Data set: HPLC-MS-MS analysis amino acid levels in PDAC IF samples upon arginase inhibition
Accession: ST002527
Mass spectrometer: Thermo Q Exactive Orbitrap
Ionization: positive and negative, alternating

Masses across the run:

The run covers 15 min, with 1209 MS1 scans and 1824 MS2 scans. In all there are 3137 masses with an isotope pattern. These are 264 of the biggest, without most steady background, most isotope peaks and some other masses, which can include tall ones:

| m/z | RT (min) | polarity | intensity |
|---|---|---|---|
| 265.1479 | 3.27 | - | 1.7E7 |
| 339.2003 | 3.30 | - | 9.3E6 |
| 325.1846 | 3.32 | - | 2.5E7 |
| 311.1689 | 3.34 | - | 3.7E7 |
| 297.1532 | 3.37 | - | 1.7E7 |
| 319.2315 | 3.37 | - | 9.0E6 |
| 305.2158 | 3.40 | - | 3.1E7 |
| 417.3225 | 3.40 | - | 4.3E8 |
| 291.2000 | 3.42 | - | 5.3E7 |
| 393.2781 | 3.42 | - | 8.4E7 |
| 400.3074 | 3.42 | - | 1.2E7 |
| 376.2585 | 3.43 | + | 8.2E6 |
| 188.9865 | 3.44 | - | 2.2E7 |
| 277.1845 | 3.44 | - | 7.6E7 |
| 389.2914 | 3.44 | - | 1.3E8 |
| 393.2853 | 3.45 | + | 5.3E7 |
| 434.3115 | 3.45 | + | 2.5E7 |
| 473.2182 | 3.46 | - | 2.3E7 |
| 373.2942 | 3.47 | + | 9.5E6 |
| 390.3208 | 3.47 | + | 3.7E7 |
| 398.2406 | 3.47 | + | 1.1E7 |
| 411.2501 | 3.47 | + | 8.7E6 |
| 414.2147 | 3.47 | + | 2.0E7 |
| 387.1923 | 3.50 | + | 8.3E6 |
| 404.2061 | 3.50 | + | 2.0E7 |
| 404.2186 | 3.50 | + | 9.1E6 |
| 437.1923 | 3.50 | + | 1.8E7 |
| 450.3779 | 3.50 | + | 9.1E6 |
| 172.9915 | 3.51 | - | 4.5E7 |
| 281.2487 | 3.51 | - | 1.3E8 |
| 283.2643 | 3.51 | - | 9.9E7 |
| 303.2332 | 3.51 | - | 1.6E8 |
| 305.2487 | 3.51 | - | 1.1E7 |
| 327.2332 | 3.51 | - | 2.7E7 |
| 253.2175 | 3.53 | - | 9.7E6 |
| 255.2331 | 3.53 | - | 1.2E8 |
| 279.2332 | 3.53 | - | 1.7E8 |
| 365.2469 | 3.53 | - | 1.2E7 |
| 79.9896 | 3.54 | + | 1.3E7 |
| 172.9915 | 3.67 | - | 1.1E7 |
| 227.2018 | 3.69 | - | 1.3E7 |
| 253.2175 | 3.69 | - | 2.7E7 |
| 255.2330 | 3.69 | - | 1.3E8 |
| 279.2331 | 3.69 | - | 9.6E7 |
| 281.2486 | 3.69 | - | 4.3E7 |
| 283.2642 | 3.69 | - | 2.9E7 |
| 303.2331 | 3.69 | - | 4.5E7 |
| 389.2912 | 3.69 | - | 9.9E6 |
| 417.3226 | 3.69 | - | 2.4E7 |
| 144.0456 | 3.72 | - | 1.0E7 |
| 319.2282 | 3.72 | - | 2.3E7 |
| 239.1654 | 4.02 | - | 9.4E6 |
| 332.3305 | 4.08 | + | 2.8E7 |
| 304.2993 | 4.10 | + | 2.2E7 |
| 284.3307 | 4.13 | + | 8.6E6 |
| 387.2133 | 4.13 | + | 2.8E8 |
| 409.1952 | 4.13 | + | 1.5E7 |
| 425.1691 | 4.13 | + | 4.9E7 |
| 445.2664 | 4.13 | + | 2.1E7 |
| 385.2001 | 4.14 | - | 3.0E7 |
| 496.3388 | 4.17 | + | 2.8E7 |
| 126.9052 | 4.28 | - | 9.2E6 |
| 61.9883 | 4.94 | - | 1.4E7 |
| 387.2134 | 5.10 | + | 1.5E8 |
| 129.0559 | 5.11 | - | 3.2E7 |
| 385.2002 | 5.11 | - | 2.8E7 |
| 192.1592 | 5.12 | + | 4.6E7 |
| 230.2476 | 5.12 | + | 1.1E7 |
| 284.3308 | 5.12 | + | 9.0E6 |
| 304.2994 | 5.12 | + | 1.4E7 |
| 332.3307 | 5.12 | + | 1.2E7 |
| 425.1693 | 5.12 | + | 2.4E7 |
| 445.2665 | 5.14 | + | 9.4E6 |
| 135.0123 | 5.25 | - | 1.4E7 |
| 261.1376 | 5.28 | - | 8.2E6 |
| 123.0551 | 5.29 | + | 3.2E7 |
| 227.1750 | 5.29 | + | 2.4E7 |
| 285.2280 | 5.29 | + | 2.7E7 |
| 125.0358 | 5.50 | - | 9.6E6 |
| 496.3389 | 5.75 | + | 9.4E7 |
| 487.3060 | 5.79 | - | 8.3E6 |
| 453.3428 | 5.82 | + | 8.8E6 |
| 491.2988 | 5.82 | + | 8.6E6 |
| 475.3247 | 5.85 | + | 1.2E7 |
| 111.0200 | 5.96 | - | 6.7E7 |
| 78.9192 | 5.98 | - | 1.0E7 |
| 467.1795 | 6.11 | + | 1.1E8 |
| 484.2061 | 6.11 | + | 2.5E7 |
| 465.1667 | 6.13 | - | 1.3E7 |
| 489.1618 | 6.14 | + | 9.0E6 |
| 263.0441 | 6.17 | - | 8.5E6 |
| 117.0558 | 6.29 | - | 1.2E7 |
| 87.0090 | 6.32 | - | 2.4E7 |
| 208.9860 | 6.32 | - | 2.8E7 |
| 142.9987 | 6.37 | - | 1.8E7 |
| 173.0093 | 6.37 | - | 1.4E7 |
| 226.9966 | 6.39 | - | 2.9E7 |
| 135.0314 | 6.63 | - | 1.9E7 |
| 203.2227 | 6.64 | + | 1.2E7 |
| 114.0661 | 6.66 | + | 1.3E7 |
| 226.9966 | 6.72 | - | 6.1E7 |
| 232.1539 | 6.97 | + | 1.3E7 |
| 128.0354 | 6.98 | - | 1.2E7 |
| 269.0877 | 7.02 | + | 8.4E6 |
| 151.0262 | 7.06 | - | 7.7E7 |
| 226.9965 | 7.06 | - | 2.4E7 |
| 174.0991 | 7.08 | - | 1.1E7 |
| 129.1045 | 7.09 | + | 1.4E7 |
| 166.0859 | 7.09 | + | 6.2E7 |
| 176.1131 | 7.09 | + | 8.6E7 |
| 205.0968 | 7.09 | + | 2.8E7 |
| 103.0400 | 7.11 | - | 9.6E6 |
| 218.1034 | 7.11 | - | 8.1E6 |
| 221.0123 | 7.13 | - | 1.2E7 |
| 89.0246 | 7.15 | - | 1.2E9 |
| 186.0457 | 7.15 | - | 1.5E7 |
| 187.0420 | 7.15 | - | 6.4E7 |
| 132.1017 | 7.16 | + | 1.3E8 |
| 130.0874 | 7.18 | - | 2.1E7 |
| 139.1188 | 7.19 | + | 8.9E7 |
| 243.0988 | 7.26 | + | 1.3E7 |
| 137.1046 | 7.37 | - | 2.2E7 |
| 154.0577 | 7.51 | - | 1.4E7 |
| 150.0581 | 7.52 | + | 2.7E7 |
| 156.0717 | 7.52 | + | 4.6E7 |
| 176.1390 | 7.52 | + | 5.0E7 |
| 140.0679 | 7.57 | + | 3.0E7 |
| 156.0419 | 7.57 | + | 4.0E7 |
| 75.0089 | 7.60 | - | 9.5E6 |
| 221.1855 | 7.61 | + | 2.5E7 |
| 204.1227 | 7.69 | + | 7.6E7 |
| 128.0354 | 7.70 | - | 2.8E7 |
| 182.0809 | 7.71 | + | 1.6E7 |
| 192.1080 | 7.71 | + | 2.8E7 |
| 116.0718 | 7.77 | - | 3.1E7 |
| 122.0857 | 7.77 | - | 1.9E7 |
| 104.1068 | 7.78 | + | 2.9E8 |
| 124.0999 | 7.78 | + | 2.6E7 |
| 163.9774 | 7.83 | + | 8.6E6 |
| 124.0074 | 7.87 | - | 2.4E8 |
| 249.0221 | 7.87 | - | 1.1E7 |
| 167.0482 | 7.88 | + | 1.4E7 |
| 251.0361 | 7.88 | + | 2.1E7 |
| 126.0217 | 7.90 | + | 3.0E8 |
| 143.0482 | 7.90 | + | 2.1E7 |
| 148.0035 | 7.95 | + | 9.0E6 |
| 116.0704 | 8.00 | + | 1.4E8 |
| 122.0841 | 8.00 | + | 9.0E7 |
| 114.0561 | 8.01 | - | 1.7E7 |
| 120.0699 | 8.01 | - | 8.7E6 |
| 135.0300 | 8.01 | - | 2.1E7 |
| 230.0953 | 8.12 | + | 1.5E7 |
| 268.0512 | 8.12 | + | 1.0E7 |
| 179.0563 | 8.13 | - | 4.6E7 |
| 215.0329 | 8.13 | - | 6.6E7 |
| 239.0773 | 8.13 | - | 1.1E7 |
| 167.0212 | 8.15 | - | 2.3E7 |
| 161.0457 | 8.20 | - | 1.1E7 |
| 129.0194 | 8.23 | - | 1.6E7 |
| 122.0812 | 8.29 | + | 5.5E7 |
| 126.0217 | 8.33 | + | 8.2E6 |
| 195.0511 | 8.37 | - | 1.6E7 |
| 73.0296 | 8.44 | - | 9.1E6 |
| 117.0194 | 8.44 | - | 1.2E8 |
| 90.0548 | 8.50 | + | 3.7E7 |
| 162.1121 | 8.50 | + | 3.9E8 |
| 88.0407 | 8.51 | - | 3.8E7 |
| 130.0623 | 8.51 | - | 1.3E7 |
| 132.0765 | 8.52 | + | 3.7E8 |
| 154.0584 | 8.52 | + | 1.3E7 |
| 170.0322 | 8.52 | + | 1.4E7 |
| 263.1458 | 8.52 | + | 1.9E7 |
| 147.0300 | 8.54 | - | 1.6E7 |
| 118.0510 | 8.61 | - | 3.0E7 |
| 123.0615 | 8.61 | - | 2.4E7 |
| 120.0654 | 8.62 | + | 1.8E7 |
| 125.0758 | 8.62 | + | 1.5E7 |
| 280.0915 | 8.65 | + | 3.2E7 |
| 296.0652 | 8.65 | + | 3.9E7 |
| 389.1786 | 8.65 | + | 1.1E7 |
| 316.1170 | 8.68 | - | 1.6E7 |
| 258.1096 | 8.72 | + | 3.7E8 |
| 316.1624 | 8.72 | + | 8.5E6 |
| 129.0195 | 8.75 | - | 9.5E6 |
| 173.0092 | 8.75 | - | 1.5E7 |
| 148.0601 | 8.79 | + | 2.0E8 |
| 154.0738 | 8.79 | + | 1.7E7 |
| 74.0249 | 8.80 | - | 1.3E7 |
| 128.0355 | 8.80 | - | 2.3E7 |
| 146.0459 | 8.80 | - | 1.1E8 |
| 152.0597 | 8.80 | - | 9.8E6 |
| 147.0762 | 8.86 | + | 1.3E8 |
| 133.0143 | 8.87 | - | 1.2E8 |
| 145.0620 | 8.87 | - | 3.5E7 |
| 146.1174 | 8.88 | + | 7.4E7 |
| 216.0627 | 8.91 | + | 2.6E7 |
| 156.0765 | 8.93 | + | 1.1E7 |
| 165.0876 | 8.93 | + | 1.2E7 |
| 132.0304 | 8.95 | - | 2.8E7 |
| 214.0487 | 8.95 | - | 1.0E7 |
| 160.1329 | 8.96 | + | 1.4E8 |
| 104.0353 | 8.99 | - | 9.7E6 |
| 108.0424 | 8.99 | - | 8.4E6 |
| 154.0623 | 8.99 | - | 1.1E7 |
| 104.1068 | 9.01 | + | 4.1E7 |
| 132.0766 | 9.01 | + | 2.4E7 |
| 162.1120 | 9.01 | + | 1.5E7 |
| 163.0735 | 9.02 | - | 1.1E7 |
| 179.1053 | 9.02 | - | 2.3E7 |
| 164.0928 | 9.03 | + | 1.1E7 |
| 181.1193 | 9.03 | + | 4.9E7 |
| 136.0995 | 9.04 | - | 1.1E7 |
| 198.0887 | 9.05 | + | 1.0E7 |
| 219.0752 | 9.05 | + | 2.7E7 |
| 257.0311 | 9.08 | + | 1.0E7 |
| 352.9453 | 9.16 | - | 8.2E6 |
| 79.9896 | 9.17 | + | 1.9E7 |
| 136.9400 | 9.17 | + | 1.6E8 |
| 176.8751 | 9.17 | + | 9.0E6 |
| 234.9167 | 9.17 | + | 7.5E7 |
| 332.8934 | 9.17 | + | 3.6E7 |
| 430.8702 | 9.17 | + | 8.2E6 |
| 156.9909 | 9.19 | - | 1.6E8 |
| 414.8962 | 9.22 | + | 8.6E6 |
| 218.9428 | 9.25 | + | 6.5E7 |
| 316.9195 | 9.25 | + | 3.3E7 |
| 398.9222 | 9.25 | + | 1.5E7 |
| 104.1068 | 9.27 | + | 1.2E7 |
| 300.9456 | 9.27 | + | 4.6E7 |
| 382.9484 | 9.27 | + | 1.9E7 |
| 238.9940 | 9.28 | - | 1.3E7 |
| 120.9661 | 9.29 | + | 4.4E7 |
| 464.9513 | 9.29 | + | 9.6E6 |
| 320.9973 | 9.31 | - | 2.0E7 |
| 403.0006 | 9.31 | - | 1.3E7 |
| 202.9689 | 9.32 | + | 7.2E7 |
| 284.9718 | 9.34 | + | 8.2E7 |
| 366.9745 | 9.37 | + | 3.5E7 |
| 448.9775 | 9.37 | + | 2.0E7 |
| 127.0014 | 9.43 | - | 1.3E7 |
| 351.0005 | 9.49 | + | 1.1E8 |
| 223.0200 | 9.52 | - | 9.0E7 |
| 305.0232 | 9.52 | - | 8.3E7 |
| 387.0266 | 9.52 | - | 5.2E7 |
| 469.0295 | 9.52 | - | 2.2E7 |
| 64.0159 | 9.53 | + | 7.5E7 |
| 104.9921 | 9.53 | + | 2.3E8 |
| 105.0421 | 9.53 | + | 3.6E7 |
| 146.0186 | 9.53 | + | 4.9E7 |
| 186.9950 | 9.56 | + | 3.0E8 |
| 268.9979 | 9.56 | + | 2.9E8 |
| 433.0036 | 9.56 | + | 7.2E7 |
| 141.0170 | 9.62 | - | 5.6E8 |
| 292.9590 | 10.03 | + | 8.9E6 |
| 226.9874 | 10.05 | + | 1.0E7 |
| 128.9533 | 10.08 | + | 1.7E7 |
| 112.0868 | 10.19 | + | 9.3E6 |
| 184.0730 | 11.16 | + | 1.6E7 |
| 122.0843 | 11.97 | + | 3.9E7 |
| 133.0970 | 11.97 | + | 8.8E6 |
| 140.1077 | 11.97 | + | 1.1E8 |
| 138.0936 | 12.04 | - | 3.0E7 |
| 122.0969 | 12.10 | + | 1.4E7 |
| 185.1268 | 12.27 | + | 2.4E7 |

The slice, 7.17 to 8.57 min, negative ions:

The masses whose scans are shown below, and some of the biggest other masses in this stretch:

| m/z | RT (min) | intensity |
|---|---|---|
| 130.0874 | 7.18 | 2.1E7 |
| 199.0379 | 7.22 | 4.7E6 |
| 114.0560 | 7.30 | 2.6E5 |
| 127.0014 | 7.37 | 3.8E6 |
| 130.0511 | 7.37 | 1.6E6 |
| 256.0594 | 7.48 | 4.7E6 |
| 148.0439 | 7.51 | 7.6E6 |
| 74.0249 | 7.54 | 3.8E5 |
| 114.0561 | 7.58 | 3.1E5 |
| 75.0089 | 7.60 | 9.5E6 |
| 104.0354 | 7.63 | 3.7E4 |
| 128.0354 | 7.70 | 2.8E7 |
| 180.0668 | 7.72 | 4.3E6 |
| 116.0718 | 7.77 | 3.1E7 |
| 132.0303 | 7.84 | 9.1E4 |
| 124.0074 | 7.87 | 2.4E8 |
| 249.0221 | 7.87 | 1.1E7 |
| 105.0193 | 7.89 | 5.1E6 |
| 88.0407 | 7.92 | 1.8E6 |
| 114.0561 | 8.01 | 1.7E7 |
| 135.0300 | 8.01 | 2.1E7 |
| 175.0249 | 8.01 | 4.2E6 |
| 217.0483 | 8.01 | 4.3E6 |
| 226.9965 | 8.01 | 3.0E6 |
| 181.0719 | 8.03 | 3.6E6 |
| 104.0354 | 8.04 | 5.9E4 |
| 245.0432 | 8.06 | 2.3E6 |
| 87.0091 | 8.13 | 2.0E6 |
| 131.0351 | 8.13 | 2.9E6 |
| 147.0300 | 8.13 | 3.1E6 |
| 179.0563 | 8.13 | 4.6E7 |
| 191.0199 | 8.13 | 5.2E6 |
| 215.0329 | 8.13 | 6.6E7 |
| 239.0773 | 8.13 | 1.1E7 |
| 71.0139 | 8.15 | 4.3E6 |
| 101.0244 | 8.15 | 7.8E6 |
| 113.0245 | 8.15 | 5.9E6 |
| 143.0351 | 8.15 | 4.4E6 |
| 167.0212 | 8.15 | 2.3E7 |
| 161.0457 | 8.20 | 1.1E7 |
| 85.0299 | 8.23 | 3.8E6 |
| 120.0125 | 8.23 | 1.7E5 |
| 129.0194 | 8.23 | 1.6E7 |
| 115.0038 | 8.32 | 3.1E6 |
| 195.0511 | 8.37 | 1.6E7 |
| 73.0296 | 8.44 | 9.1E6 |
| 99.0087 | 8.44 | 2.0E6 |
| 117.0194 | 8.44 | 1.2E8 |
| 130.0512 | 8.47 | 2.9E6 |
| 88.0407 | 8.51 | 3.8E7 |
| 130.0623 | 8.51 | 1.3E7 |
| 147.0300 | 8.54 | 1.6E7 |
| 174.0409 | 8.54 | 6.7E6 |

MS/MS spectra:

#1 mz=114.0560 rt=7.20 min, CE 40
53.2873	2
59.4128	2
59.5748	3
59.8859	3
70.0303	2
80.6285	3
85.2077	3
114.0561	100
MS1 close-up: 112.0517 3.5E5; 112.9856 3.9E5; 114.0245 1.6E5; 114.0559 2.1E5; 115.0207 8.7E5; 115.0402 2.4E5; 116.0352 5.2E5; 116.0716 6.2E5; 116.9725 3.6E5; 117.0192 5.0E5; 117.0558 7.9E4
The ion is C5H8NO2-. A better scan would help confirm this.

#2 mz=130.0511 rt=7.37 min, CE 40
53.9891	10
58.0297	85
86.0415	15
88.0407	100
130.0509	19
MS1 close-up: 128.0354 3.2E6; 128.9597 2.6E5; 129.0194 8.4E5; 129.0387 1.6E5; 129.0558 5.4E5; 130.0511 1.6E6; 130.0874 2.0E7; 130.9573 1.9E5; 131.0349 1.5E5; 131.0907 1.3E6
The ion is C5H8NO3-. A better scan would help confirm this. Confidence 0.98. The spectrum may be mixed.
Annotated peaks:
130.0509: C5H8NO3- (precursor)
88.0407: C3H6NO2- (C2H2O lost)
58.0297: C2H4NO- (C3H4O2 lost)

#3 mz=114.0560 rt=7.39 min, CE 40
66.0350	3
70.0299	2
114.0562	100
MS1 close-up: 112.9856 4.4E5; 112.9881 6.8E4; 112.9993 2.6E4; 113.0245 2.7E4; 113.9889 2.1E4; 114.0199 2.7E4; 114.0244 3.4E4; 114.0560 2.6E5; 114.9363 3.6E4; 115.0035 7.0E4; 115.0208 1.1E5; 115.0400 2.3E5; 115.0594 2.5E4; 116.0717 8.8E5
C5H8NO2-; most likely C5H9NO2 as [M-H]-. No structure assigned. Confidence 0.87.
Annotated peaks:
114.0562: C5H8NO2- (precursor)
70.0299: C3H4NO- (C2H4O lost)
66.0350: C4H4N- (CH4O2 lost)

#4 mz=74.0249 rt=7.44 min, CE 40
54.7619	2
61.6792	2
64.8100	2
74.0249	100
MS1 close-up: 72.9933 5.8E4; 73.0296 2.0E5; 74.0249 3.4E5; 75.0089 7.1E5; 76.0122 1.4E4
The ion is C2H4NO2-. May be an in-source fragment.

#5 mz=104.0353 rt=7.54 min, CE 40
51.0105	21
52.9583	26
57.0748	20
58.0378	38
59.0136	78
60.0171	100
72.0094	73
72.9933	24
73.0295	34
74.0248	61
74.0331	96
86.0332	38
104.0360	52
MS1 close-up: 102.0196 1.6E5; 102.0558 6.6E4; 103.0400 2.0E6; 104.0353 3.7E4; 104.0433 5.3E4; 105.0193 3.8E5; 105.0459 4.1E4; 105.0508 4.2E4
Neutral losses: CH2O to 74.0248, CH4O to 72.0094, CH3NO to 59.0136. Fragments with one fitting formula: 74.0248 C2H4NO2-, 73.0295 C3H5O2-, 72.9933 C2HO3-, 72.0094 C2H2NO2-, 59.0136 C2H3O2-. Possible markers: 74.0248 (glycinate). No formula scored well. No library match. The spectrum may be mixed.

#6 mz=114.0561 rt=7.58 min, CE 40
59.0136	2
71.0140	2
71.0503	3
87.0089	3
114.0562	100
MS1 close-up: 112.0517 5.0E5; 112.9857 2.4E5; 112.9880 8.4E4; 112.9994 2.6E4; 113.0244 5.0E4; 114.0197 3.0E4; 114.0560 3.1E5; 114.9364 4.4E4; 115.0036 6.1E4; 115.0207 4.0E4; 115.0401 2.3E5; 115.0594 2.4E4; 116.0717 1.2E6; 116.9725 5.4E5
C5H8NO2-; most likely C5H9NO2 as [M-H]-. No structure assigned. Confidence 0.82.
Annotated peaks:
114.0562: C5H8NO2- (precursor)
71.0503: C4H7O- (HNCO lost)
71.0140: C3H3O2- (C2H5N lost)
59.0136: C2H3O2- (C3H5N lost)

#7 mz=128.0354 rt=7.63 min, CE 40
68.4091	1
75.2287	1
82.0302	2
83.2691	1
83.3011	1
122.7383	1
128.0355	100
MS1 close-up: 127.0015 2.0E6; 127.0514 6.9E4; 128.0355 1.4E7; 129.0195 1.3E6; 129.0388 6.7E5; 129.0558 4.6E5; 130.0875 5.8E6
The ion is C5H6NO3-. A better scan would help confirm this.

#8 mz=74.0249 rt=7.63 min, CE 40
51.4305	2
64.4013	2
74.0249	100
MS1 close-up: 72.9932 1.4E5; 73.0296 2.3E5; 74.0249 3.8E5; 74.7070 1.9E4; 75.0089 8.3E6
Best ion formula, uncertain: C2H4NO2-. May be an in-source fragment.

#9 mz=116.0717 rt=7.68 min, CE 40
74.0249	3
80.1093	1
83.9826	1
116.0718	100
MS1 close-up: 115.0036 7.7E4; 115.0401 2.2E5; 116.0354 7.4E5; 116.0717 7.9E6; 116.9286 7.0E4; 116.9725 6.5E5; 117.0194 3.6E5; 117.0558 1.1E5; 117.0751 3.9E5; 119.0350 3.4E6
Best ion formula, uncertain: C5H10NO2-. Confidence 0.81.
Annotated peaks:
116.0718: C5H10NO2- (precursor)
74.0249: C2H4NO2- (C3H6 lost)

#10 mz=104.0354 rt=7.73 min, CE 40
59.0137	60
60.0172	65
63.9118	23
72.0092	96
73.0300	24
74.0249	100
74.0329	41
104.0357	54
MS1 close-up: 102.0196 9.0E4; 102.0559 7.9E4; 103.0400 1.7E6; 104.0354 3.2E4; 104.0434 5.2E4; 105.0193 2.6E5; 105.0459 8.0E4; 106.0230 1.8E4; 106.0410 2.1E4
Neutral losses: CH2O to 74.0249, CH4O to 72.0092, CH3NO to 59.0137. Fragments with one fitting formula: 74.0249 C2H4NO2-, 72.0092 C2H2NO2-, 59.0137 C2H3O2-. Possible markers: 74.0249 (glycinate). No formula scored well. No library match. The spectrum may be mixed.

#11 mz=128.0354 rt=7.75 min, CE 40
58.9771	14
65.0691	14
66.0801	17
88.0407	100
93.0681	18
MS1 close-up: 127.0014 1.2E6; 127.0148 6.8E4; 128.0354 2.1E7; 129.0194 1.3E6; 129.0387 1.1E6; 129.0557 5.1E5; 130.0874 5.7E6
Best ion formula, uncertain: C5H6NO3-. Confidence 0.52.

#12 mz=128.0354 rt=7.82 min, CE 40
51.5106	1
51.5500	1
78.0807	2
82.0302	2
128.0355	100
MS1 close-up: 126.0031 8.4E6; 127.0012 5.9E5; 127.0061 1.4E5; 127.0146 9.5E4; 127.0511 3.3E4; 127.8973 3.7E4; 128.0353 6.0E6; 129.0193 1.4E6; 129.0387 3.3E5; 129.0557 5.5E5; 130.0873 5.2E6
The ion is C5H6NO3-.

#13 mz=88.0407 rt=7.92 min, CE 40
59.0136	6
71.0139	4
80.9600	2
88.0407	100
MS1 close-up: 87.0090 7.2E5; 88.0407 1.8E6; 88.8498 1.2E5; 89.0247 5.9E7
C3H6NO2-; most likely C3H7NO2 as [M-H]-. No structure assigned. Confidence 0.71.
Annotated peaks:
88.0407: C3H6NO2- (precursor)
71.0139: C3H3O2- (NH3 lost)
59.0136: C2H3O2- (CH3N lost)
Possible structures for C3H7NO2 [M-H]- (probability):
0.34 Alanine, CC(N)C(=O)O
0.03 beta-Alanine, NCCC(=O)O
0.63 other

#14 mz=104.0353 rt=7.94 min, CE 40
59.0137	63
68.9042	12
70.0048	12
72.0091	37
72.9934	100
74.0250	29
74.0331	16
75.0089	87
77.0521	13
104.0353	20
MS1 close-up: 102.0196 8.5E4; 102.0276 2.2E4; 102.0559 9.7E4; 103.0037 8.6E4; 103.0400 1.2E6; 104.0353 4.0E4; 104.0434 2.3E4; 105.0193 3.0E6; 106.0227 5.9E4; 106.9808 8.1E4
C3H6NO3-; most likely C3H7NO3 as [M-H]-. No structure assigned. Confidence 0.97.
Annotated peaks:
104.0353: C3H6NO3- (precursor)
75.0089: C2H3O3- (CH3N lost)
74.0250: C2H4NO2- (CH2O lost)
72.9934: C2HO3- (CH5N lost)
72.0091: C2H2NO2- (CH4O lost)
59.0137: C2H3O2- (CH3NO lost)

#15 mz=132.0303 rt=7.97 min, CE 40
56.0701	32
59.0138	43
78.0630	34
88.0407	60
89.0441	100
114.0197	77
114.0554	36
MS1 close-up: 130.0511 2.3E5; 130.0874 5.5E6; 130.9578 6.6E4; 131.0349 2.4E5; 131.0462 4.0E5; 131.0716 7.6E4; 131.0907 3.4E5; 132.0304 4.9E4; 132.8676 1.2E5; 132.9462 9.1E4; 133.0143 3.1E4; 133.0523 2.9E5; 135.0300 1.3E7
The ion is C4H6NO4-.

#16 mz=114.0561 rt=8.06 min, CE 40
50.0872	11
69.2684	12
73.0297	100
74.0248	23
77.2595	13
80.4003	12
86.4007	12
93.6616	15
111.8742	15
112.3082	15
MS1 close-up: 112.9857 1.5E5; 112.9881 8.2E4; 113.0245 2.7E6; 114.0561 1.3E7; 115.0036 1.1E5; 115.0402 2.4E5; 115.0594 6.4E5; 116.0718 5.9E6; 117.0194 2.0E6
The ion is C5H8NO2-. Confidence 0.92.
Annotated peaks:
74.0248: C2H4NO2- (C3H4 lost)
73.0297: C3H5O2- (C2H3N lost)

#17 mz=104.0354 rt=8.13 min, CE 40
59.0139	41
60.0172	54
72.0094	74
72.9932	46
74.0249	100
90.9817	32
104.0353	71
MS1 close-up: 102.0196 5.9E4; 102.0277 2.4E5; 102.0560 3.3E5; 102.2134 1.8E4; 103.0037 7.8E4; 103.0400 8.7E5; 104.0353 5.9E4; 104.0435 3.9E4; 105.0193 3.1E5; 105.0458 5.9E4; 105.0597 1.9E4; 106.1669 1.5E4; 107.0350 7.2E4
Likely SERINE, NC(CO)C(=O)O (C3H7NO3, [M-H]-). Confidence 0.85. Class: Carboxylic acids and derivatives.
Annotated peaks:
104.0353: C3H6NO3- (precursor)
74.0249: C2H4NO2- glycinate
72.9932: C2HO3- (CH5N lost)
72.0094: C2H2NO2- (CH4O lost)
59.0139: C2H3O2- acetate or sugar cross-ring ion
Possible structures for C3H7NO3 [M-H]- (probability):
0.85 SERINE, NC(CO)C(=O)O
0.15 other

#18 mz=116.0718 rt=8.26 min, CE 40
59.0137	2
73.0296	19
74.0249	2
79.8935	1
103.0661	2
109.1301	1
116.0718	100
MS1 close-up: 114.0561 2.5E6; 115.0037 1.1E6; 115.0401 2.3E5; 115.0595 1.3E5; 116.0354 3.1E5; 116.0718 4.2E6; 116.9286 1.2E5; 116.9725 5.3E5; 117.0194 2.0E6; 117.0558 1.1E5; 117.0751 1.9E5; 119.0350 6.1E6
The ion is C5H10NO2-. A better scan would help confirm this. Confidence 0.98.
Annotated peaks:
116.0718: C5H10NO2- (precursor)
74.0249: C2H4NO2- (C3H6 lost)
73.0296: C3H5O2- (C2H5N lost)
59.0137: C2H3O2- (C3H7N lost)

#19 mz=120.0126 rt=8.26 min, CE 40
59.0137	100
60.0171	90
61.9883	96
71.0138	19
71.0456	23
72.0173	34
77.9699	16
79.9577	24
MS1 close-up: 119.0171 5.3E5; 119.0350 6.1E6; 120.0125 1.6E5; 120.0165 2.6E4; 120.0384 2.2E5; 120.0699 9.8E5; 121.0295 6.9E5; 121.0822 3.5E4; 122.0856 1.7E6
Best ion formula, uncertain: C3H6NO2S-. The spectrum may be mixed.

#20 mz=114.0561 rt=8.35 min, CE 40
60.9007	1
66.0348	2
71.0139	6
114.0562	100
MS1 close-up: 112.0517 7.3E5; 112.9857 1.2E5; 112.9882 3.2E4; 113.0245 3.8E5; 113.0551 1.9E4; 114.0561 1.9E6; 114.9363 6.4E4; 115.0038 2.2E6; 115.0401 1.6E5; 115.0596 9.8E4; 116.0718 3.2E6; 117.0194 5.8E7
Best ion formula, uncertain: C5H8NO2-. Confidence 0.90.
Annotated peaks:
114.0562: C5H8NO2- (precursor)
71.0139: C3H3O2- (C2H5N lost)
66.0348: C4H4N- (CH4O2 lost)

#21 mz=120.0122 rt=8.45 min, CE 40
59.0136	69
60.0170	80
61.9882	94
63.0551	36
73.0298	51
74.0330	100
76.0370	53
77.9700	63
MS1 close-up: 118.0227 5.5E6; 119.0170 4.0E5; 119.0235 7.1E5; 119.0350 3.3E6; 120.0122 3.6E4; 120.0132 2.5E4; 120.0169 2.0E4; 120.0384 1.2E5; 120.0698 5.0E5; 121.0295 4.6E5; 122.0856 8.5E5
Best ion formula, uncertain: C3H6NO2S-. A better scan would help confirm this. The spectrum may be mixed.

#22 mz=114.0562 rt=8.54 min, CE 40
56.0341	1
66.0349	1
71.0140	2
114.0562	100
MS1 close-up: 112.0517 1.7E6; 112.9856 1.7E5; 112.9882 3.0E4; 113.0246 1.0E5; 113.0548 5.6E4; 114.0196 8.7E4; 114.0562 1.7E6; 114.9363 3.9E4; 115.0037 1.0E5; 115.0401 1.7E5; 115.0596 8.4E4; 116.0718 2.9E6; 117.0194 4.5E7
Best ion formula, uncertain: C5H8NO2-. Confidence 0.90.
Annotated peaks:
114.0562: C5H8NO2- (precursor)
71.0140: C3H3O2- (C2H5N lost)
66.0349: C4H4N- (CH4O2 lost)

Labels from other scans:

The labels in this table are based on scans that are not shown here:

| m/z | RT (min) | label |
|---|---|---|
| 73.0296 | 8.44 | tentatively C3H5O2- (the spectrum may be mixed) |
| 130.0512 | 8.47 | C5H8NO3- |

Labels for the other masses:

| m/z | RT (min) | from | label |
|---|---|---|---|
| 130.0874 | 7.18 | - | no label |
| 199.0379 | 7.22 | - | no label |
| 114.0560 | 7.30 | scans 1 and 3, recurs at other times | probably C5H9NO2 [M-H]- (perhaps background, or a peak's tail) |
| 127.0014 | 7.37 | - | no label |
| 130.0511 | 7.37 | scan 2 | probably C5H8NO3- (the spectrum may be mixed) |
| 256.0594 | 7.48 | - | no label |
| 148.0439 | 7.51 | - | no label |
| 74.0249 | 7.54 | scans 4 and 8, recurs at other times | probably C2H4NO2- (perhaps background, or a peak's tail) |
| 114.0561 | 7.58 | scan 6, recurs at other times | probably C5H9NO2 [M-H]- (perhaps background, or a peak's tail) |
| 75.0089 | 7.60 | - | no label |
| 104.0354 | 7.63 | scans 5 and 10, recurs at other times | no label (perhaps background, or a peak's tail) |
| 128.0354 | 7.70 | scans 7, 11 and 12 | probably C5H6NO3- |
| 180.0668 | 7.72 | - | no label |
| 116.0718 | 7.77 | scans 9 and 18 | tentatively C5H10NO2- |
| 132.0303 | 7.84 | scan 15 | probably C4H6NO4- |
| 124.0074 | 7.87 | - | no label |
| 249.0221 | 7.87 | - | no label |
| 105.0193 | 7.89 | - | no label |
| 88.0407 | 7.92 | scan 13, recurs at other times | probably C3H7NO2 [M-H]- (perhaps background, or a peak's tail) |
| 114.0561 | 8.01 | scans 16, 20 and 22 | C5H8NO2- |
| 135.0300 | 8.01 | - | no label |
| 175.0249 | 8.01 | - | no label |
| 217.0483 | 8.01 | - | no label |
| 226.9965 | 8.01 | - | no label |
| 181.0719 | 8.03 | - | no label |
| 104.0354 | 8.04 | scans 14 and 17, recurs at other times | likely SERINE, C3H7NO3 [M-H]- (perhaps background, or a peak's tail) |
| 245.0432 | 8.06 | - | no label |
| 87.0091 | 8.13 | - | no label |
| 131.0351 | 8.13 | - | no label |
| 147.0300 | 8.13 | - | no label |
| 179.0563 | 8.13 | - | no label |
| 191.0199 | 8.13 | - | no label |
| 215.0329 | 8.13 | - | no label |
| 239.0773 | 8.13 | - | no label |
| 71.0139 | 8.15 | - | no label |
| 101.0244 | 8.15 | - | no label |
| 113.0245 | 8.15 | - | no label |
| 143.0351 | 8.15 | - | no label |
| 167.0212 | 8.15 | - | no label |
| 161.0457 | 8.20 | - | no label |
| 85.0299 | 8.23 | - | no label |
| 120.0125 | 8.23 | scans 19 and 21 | tentatively C3H6NO2S- (the spectrum may be mixed) |
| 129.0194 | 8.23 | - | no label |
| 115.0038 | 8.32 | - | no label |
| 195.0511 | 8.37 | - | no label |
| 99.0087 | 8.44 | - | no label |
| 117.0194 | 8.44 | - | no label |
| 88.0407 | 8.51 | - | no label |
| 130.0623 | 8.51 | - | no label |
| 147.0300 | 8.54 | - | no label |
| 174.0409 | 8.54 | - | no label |